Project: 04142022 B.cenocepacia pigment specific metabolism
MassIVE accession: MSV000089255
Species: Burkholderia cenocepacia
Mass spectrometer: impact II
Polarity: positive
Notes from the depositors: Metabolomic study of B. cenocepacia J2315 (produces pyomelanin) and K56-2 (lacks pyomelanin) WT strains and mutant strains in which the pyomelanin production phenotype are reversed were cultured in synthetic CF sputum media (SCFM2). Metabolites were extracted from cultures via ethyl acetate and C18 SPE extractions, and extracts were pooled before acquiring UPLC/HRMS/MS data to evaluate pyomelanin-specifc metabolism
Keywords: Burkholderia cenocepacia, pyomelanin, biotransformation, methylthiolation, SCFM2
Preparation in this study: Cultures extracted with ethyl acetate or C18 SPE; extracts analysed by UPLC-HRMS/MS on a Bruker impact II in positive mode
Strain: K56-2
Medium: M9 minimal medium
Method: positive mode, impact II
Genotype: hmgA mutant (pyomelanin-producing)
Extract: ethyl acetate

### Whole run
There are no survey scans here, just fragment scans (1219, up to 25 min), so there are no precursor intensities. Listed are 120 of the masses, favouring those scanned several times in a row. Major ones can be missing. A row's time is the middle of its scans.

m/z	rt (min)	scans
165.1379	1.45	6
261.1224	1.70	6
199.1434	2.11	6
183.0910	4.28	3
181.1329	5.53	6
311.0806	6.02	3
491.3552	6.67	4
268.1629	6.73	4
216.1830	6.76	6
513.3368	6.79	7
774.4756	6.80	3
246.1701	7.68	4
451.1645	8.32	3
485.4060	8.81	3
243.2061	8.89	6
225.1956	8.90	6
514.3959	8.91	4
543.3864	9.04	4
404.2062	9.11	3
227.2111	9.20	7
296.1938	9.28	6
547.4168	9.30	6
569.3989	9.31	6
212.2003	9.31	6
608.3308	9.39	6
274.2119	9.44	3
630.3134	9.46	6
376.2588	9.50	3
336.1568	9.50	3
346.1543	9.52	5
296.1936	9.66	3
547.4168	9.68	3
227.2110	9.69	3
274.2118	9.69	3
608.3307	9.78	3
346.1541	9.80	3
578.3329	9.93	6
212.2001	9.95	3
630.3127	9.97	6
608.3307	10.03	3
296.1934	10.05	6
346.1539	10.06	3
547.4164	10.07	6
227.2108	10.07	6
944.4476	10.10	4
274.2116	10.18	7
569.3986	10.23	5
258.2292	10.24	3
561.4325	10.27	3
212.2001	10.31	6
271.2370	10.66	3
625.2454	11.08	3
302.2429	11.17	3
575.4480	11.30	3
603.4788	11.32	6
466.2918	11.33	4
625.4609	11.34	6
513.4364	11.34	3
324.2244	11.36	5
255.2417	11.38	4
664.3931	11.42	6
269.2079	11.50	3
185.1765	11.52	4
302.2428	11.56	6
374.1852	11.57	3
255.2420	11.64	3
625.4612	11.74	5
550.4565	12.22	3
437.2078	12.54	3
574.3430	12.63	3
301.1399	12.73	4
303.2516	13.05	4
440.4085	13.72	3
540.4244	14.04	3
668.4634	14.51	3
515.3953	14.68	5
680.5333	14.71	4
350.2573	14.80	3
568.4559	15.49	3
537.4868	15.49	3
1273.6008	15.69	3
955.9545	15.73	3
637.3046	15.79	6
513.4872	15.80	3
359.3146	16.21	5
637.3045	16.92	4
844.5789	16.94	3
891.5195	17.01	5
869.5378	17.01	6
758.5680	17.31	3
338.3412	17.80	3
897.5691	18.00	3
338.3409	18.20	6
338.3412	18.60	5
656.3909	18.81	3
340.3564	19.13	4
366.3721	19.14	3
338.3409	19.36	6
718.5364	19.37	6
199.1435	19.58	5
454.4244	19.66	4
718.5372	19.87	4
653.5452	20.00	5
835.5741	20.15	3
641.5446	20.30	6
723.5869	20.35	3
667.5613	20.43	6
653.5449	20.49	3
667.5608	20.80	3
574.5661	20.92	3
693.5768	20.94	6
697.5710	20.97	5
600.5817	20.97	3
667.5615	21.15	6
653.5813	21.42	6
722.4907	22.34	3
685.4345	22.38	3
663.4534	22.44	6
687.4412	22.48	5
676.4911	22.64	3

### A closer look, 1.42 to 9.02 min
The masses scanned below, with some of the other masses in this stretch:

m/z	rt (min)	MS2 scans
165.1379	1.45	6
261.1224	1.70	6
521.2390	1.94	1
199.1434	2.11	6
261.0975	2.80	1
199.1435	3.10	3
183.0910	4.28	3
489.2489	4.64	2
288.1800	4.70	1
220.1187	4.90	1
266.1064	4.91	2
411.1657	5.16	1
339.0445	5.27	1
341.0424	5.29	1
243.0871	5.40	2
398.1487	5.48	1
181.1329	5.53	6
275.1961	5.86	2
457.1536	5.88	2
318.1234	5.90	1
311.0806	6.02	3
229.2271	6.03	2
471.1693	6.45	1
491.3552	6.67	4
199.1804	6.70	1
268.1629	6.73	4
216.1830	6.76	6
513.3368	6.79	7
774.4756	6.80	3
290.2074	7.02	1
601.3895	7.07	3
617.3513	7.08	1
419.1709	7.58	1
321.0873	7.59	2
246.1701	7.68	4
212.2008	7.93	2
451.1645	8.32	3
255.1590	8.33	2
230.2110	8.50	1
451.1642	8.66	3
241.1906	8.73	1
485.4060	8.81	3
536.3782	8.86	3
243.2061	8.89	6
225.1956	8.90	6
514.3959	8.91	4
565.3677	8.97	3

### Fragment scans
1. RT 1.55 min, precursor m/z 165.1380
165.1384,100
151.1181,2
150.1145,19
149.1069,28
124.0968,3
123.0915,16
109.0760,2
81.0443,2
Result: C10H17N2+; most likely C10H16N2 as [M+H]+. No structure assigned. Estimated probability 0.93.
Fragment ions: m/z 81.0443 C4H5N2+ loss of C6H12; m/z 109.0760 C6H9N2+ loss of C4H8; m/z 123.0915 C7H11N2+ loss of C3H6; m/z 149.1069 C9H13N2+ loss of CH4; m/z 150.1145 C9H14N2+•; m/z 165.1384 precursor
Ranked candidates for C10H16N2 [M+H]+: CC(C)c1cnc2n1CCCC2: 0.07; 2,5-Diisopropyl-pyrazine, CC(C)c1cnc(C(C)C)cn1: 0.04; not listed: 0.89

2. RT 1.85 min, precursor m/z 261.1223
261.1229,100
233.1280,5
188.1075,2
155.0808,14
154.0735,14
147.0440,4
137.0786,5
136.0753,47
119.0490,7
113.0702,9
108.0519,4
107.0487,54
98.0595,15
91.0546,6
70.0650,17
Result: [M+H]+ of cyclo(tyrosyl-prolyl) (C14H16N2O3); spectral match. O=C1C(Cc2ccc(O)cc2)N=C(O)C2CCCN12. Belongs to Carboxylic acids and derivatives.
Fragment ions: m/z 70.0650 C4H8N+ pyrrolinium (proline/pyrrolidine immonium); m/z 91.0546 C7H7+ benzyl/tropylium; m/z 98.0595 C5H8NO+; m/z 107.0487 C7H7O+ hydroxybenzyl; m/z 113.0702 C5H9N2O+; m/z 119.0490 C8H7O+; m/z 136.0753 C8H10NO+ tyrosine immonium; m/z 147.0440 C9H7O2+; m/z 154.0735 C7H10N2O2+•; m/z 155.0808 C7H11N2O2+ (piece *C1N=C(O)C2CCCN2C1=O); m/z 233.1280 C13H17N2O2+ loss of CO; m/z 261.1229 precursor

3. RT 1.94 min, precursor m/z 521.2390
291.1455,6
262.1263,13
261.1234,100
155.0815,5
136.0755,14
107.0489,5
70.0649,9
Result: Ion formula C28H33N4O6+; adduct and structure open. Estimated probability 1.00. Likely class: Carboxylic acids and derivatives.
Fragment ions: m/z 70.0649 C4H8N+; m/z 107.0489 C7H7O+; m/z 136.0755 C8H10NO+; m/z 155.0815 C7H11N2O2+; m/z 261.1234 C14H17N2O3+

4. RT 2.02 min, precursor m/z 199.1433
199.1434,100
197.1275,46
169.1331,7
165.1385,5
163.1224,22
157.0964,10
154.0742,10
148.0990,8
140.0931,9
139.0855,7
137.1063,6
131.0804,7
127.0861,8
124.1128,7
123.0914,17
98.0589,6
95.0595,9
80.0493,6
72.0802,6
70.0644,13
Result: C10H19N2O2+; most likely C10H18N2O2 as [M+H]+. No structure assigned. Estimated probability 0.82.
Fragment ions: m/z 70.0644 C4H8N+; m/z 72.0802 C4H10N+; m/z 80.0493 C5H6N+; m/z 95.0595 C5H7N2+; m/z 98.0589 C5H8NO+; m/z 123.0914 C7H11N2+ loss of C3H8O2; m/z 127.0861 C6H11N2O+ loss of C4H8O; m/z 131.0804 C5H11N2O2+ loss of C5H8; m/z 137.1063 C8H13N2+ loss of C2H6O2; m/z 139.0855 C7H11N2O+ loss of C3H8O; m/z 148.0990 C9H12N2+•; m/z 157.0964 C7H13N2O2+ loss of C3H6; m/z 163.1224 C10H15N2+ loss of 2 H2O; m/z 169.1331 C9H17N2O+ loss of CH2O; m/z 199.1434 precursor
Ranked candidates for C10H18N2O2 [M+H]+: Cc1c(C(C)C)n(O)c(C(C)C)[n+]1[O-]: 0.06; CC1CC(=NO)C(C(C)C)CC1=NO: 0.04; not listed: 0.90

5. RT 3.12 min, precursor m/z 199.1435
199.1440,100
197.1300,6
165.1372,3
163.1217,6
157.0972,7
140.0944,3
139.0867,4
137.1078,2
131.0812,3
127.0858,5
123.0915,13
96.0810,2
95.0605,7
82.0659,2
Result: C10H19N2O2+; most likely C10H18N2O2 as [M+H]+. No structure assigned. Estimated probability 0.86.
Fragment ions: m/z 95.0605 C5H7N2+; m/z 96.0810 C6H10N+; m/z 123.0915 C7H11N2+ loss of C3H8O2; m/z 127.0858 C6H11N2O+ loss of C4H8O; m/z 131.0812 C5H11N2O2+ loss of C5H8; m/z 137.1078 C8H13N2+ loss of C2H6O2; m/z 139.0867 C7H11N2O+ loss of C3H8O; m/z 157.0972 C7H13N2O2+ loss of C3H6; m/z 163.1217 C10H15N2+ loss of 2 H2O; m/z 199.1440 precursor
Ranked candidates for C10H18N2O2 [M+H]+: Cc1c(C(C)C)n(O)c(C(C)C)[n+]1[O-]: 0.07; CC1CC(=NO)C(C(C)C)CC1=NO: 0.04; not listed: 0.89

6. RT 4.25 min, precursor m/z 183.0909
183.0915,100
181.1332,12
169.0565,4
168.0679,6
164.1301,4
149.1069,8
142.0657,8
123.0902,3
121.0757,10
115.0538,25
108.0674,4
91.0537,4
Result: Ion formula C12H11N2+; adduct and structure open. Estimated probability 1.00.
Fragment ions: m/z 91.0537 C7H7+ loss of C5H4N2; m/z 108.0674 C6H8N2+•; m/z 115.0538 C9H7+ loss of C3H4N2; m/z 142.0657 C10H8N+ loss of C2H3N; m/z 168.0679 C11H8N2+•; m/z 183.0915 precursor

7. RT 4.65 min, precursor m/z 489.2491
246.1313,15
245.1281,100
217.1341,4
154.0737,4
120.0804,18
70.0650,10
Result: Ion formula C28H33N4O4+; adduct and structure open. Estimated probability 1.00. Likely class: Carboxylic acids and derivatives.
Fragment ions: m/z 70.0650 C4H8N+; m/z 120.0804 C8H10N+; m/z 245.1281 C14H17N2O2+

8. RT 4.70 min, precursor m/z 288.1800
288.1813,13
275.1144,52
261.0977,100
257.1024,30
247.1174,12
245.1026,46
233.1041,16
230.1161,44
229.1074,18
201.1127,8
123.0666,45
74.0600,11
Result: Best ion formula, uncertain: C14H26NO5+. This ion alone may not settle the call. Some main peaks are unassigned, so the spectrum may be mixed.

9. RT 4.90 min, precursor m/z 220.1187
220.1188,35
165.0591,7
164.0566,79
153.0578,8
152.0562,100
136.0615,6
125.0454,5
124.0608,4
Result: Ion formula C10H14N5O+; adduct and structure open. Estimated probability 1.00.
Fragment ions: m/z 125.0454 C4H5N4O+ loss of C6H9N; m/z 136.0615 C5H6N5+ loss of C5H8O; m/z 152.0562 C5H6N5O+ loss of C5H8; m/z 164.0566 C6H6N5O+ loss of C4H8; m/z 220.1188 precursor

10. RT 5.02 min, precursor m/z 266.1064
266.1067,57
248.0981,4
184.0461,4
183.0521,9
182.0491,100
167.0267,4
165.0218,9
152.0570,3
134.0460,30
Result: Likely CSc1nc(NCC=C(C)CO)c2[nH]cnc2n1 (C11H15N5OS, [M+H]+). Estimated probability 0.73. Likely class: Imidazopyrimidines.
Fragment ions: m/z 134.0460 C5H4N5+; m/z 165.0218 C6H5N4S+ (piece *c1nc(SC)nc2nc[nH]c12); m/z 167.0267 C7H7N2OS+ loss of C4H9N3; m/z 182.0491 C6H8N5S+ (piece *Nc1nc(SC)nc2nc[nH]c12); m/z 266.1067 precursor
Ranked candidates for C11H15N5OS [M+H]+: CSc1nc(NCC=C(C)CO)c2[nH]cnc2n1: 0.73; not listed: 0.27

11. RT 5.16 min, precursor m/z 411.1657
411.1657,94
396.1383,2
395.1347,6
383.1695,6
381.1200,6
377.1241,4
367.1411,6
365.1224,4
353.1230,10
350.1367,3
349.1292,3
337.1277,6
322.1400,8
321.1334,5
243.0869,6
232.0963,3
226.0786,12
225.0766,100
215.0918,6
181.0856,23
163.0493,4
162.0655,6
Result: Tentative formulas, best first: C21H23N4O5+ 0.20. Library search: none.

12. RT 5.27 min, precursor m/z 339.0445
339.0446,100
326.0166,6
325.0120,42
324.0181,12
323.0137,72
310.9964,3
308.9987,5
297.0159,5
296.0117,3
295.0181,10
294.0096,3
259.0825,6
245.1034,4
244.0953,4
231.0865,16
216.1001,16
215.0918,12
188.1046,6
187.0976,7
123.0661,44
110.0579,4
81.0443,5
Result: Likely Brodimoprim, COc1cc(Cc2cnc(N)nc2N)cc(OC)c1Br (C13H15BrN4O2, [M+H]+). Estimated probability 0.78. Likely class: Phenol ethers.
Fragment ions: m/z 81.0443 C4H5N2+; m/z 123.0661 C5H7N4+ (piece *Cc1cnc(N)nc1N); m/z 187.0976 C10H11N4+; m/z 215.0918 C11H11N4O+; m/z 216.1001 C11H12N4O+•; m/z 231.0865 C11H11N4O2+; m/z 245.1034 C12H13N4O2+ loss of CH3Br; m/z 295.0181 C11H12BrN4O+ loss of C2H4O; m/z 308.9987 C11H10BrN4O2+ loss of C2H6; m/z 323.0137 C12H12BrN4O2+ loss of CH4; m/z 339.0446 precursor
Ranked candidates for C13H15BrN4O2 [M+H]+: Brodimoprim, COc1cc(Cc2cnc(N)nc2N)cc(OC)c1Br: 0.78; COc1cc(Cc2cnc(N)nc2N)cc(Br)c1OC: 0.12; not listed: 0.10

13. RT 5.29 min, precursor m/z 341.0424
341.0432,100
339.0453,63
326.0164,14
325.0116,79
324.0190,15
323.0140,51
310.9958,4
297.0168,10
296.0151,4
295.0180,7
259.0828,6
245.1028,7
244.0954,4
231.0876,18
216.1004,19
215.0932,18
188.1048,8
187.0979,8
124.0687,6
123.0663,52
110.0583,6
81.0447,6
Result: Fragments with one fitting formula: 123.0663 C5H7N4+, 81.0447 C4H5N2+. No confident formula. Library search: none.

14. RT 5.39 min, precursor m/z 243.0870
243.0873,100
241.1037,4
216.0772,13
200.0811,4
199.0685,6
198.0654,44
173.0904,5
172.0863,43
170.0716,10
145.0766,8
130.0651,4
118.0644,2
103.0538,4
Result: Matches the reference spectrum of lumichrome. Formula C12H10N4O2, ion [M+H]+, structure Cc1cc2nc3[nH]c(=O)[nH]c(=O)c3nc2cc1C. Compound class: Organoheterocyclic compounds > Pteridines and derivatives.
Fragment ions: m/z 103.0538 C8H7+; m/z 118.0644 C8H8N+; m/z 130.0651 C9H8N+; m/z 170.0716 C10H8N3+ loss of C2H3NO2; m/z 172.0863 C10H10N3+ loss of C2HNO2; m/z 198.0654 C11H8N3O+ loss of CH3NO; m/z 200.0811 C11H10N3O+ loss of HNCO; m/z 216.0772 C11H10N3O2+ loss of HCN; m/z 243.0873 precursor

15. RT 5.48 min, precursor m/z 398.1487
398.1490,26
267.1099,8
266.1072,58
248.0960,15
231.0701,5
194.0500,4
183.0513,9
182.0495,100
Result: [M+H]+ of C16H23N5O5S; best candidate, uncertain: 2-Methylthioribosyl-trans-zeatin, CSc1nc(NCC=C(C)CO)c2ncn(C3OC(CO)C(O)C3O)c2n1. Estimated probability 0.69.
Fragment ions: m/z 182.0495 C6H8N5S+; m/z 231.0701 C11H11N4S+; m/z 248.0960 C11H14N5S+; m/z 266.1072 C11H16N5OS+; m/z 398.1490 precursor
Ranked candidates for C16H23N5O5S [M+H]+: 2-Methylthioribosyl-trans-zeatin, CSc1nc(NCC=C(C)CO)c2ncn(C3OC(CO)C(O)C3O)c2n1: 0.69; not listed: 0.31

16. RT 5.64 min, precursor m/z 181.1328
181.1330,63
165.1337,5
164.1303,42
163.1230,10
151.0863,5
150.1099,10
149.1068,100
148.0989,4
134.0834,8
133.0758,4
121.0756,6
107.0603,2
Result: C10H17N2O+; most likely C10H16N2O as [M+H]+. No structure assigned. Estimated probability 0.91.
Fragment ions: m/z 121.0756 C7H9N2+ loss of C3H8O; m/z 149.1068 C9H13N2+ loss of CH4O; m/z 151.0863 C8H11N2O+ loss of C2H6; m/z 163.1230 C10H15N2+ loss of H2O; m/z 164.1303 C10H16N2+•; m/z 181.1330 precursor
Ranked candidates for C10H16N2O [M+H]+: 1-oxido-2,5-di(propan-2-yl)pyrazin-1-ium, CC(C)c1c[n+]([O-])c(C(C)C)cn1: 0.28; not listed: 0.72

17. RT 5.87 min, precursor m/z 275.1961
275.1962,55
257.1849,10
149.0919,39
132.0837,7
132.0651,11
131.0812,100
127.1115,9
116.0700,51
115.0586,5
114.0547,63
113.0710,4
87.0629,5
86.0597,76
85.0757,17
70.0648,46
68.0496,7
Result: C13H27N2O4+; most likely C13H26N2O4 as [M+H]+. No structure assigned. Estimated probability 1.00. Likely class: Carboxylic acids and derivatives.
Fragment ions: m/z 68.0496 C4H6N+; m/z 70.0648 C4H8N+; m/z 85.0757 C4H9N2+; m/z 86.0597 C4H8NO+; m/z 114.0547 C5H8NO2+; m/z 116.0700 C5H10NO2+; m/z 127.1115 C8H15O+; m/z 131.0812 C5H11N2O2+; m/z 132.0651 C5H10NO3+; m/z 149.0919 C5H13N2O3+; m/z 257.1849 C13H25N2O3+ loss of H2O; m/z 275.1962 precursor
Ranked candidates for C13H26N2O4 [M+H]+: CCCCCCCC(=O)N(O)CCCC(N)C(=O)O (in silico): 0.13; not listed: 0.87

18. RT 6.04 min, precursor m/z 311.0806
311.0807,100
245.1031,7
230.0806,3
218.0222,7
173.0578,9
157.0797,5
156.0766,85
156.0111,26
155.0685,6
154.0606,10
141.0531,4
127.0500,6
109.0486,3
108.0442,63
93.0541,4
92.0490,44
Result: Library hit: Sulfadimethoxine; C12H14N4O4S; [M+H]+; COc1cc(NS(=O)(=O)c2ccc(N)cc2)nc(OC)n1. Ambiguous: Sulfadoxine (COc1ncnc(NS(=O)(=O)c2ccc(N)cc2)c1OC) fits too. Class: Benzenoids / Benzene and substituted derivatives.
Fragment ions: m/z 92.0490 C6H6N+; m/z 108.0442 C6H6NO+; m/z 127.0500 C5H7N2O2+; m/z 154.0606 C6H8N3O2+; m/z 156.0111 C6H6NO2S+; m/z 156.0766 C6H10N3O2+; m/z 173.0578 C9H7N3O+•; m/z 218.0222 C6H8N3O4S+ loss of C6H7N; m/z 245.1031 C12H13N4O2+ loss of H2O2S; m/z 311.0807 precursor

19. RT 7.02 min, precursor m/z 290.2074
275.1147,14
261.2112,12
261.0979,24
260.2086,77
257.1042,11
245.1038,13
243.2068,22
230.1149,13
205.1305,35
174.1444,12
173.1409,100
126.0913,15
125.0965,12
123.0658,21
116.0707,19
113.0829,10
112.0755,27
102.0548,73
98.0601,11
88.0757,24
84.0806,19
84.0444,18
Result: C13H28N3O4+; most likely C13H27N3O4 as [M+H]+. No structure assigned. Estimated probability 0.86.
Fragment ions: m/z 84.0444 C4H6NO+; m/z 84.0806 C5H10N+; m/z 88.0757 C4H10NO+; m/z 98.0601 C5H8NO+; m/z 102.0548 C4H8NO2+; m/z 112.0755 C6H10NO+; m/z 116.0707 C5H10NO2+; m/z 123.0658 C4H11O4+; m/z 125.0965 C8H13O+; m/z 126.0913 C7H12NO+

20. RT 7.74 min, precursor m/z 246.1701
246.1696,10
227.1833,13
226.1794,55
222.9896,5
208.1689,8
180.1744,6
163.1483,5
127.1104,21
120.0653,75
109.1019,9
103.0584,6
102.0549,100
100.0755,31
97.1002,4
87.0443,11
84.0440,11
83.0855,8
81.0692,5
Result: Ion formula C12H24NO4+; adduct and structure open. Estimated probability 1.00.
Fragment ions: m/z 81.0692 C6H9+; m/z 83.0855 C6H11+; m/z 84.0440 C4H6NO+; m/z 87.0443 C4H7O2+; m/z 97.1002 C7H13+; m/z 100.0755 C5H10NO+; m/z 102.0549 C4H8NO2+; m/z 120.0653 C4H10NO3+; m/z 127.1104 C8H15O+; m/z 246.1696 precursor

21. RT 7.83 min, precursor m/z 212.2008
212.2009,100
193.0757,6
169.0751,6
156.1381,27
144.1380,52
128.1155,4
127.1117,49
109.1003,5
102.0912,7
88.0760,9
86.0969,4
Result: C13H26NO+; most likely C13H25NO as [M+H]+. No structure assigned. Estimated probability 0.90.
Fragment ions: m/z 86.0969 C5H12N+; m/z 88.0760 C4H10NO+; m/z 102.0912 C5H12NO+; m/z 109.1003 C8H13+; m/z 127.1117 C8H15O+ loss of C5H11N; m/z 144.1380 C8H18NO+ loss of C5H8; m/z 156.1381 C9H18NO+ loss of C4H8; m/z 212.2009 precursor
Ranked candidates for C13H25NO [M+H]+: C=CCCCNC(=O)CCCCCCC (in silico): 0.12; 1-(2-methylpyrrolidin-1-yl)octan-1-one, CCCCCCCC(=O)N1CCCC1C: 0.04; not listed: 0.84

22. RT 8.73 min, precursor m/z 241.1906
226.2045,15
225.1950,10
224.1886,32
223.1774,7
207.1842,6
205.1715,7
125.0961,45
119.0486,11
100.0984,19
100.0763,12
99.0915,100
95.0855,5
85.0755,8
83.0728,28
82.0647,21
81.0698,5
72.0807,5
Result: C13H25N2O2+; most likely C13H24N2O2 as [M+H]+. No structure assigned. Estimated probability 0.85.
Fragment ions: m/z 72.0807 C4H10N+; m/z 81.0698 C6H9+; m/z 82.0647 C5H8N+; m/z 95.0855 C7H11+; m/z 99.0915 C5H11N2+; m/z 100.0763 C5H10NO+; m/z 119.0486 C8H7O+; m/z 125.0961 C8H13O+

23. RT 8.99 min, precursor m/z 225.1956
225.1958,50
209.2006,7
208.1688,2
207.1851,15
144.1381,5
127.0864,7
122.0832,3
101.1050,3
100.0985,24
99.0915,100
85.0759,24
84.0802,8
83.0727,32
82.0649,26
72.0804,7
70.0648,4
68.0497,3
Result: Ion formula C13H25N2O+; adduct and structure open. Estimated probability 0.98.
Fragment ions: m/z 70.0648 C4H8N+; m/z 72.0804 C4H10N+; m/z 82.0649 C5H8N+; m/z 84.0802 C5H10N+; m/z 85.0759 C4H9N2+; m/z 99.0915 C5H11N2+; m/z 127.0864 C6H11N2O+ loss of C7H14; m/z 144.1381 C8H18NO+ loss of C5H7N; m/z 207.1851 C13H23N2+ loss of H2O; m/z 225.1958 precursor

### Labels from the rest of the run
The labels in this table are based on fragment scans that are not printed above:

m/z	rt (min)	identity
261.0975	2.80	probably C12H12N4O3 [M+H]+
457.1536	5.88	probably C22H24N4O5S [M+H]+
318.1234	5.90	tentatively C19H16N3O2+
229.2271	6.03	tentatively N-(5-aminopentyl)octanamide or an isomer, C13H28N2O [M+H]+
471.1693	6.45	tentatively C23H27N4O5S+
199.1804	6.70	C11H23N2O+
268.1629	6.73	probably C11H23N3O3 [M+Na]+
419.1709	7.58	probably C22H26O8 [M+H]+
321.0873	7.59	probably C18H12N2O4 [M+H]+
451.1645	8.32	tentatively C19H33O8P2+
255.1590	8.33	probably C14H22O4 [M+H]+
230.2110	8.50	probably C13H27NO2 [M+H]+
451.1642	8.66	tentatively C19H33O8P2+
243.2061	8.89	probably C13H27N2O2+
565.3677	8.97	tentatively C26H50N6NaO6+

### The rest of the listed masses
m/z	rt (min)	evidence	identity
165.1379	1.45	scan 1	probably C10H16N2 [M+H]+
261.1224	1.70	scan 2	putatively cyclo(tyrosyl-prolyl), C14H16N2O3 [M+H]+
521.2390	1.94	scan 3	C28H33N4O6+
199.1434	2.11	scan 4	probably C10H18N2O2 [M+H]+
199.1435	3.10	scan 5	probably C10H18N2O2 [M+H]+
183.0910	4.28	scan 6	C12H11N2+
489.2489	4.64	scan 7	C28H33N4O4+
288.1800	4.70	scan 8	tentatively C14H26NO5+ (the spectrum may be mixed)
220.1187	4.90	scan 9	C10H14N5O+
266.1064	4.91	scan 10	likely CSc1nc(NCC=C(C)CO)c2[nH]cnc2n1, C11H15N5OS [M+H]+
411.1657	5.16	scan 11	unknown
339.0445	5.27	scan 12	likely Brodimoprim, C13H15BrN4O2 [M+H]+
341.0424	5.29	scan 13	unknown
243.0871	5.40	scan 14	putatively lumichrome, C12H10N4O2 [M+H]+
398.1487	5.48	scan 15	tentatively 2-Methylthioribosyl-trans-zeatin, C16H23N5O5S [M+H]+
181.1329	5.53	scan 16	probably C10H16N2O [M+H]+
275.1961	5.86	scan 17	probably C13H26N2O4 [M+H]+
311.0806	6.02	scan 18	putatively Sulfadimethoxine or an isomer, C12H14N4O4S [M+H]+, often an added standard
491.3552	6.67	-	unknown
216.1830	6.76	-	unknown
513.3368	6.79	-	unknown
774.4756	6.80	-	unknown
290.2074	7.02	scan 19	probably C13H27N3O4 [M+H]+
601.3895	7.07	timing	probably [2M+Na]+ of the molecule that gives 290.2074 (C13H27N3O4)
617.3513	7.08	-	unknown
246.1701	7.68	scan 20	C12H24NO4+
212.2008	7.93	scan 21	probably C13H25NO [M+H]+
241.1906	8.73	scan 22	probably C13H24N2O2 [M+H]+
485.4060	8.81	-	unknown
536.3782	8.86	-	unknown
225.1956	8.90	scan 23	C13H25N2O+
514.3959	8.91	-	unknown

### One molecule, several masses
- At 7.02 min, 2 masses probably come from one molecule, C13H27N3O4: 290.2074 [M+H]+ and 601.3895 [2M+Na]+.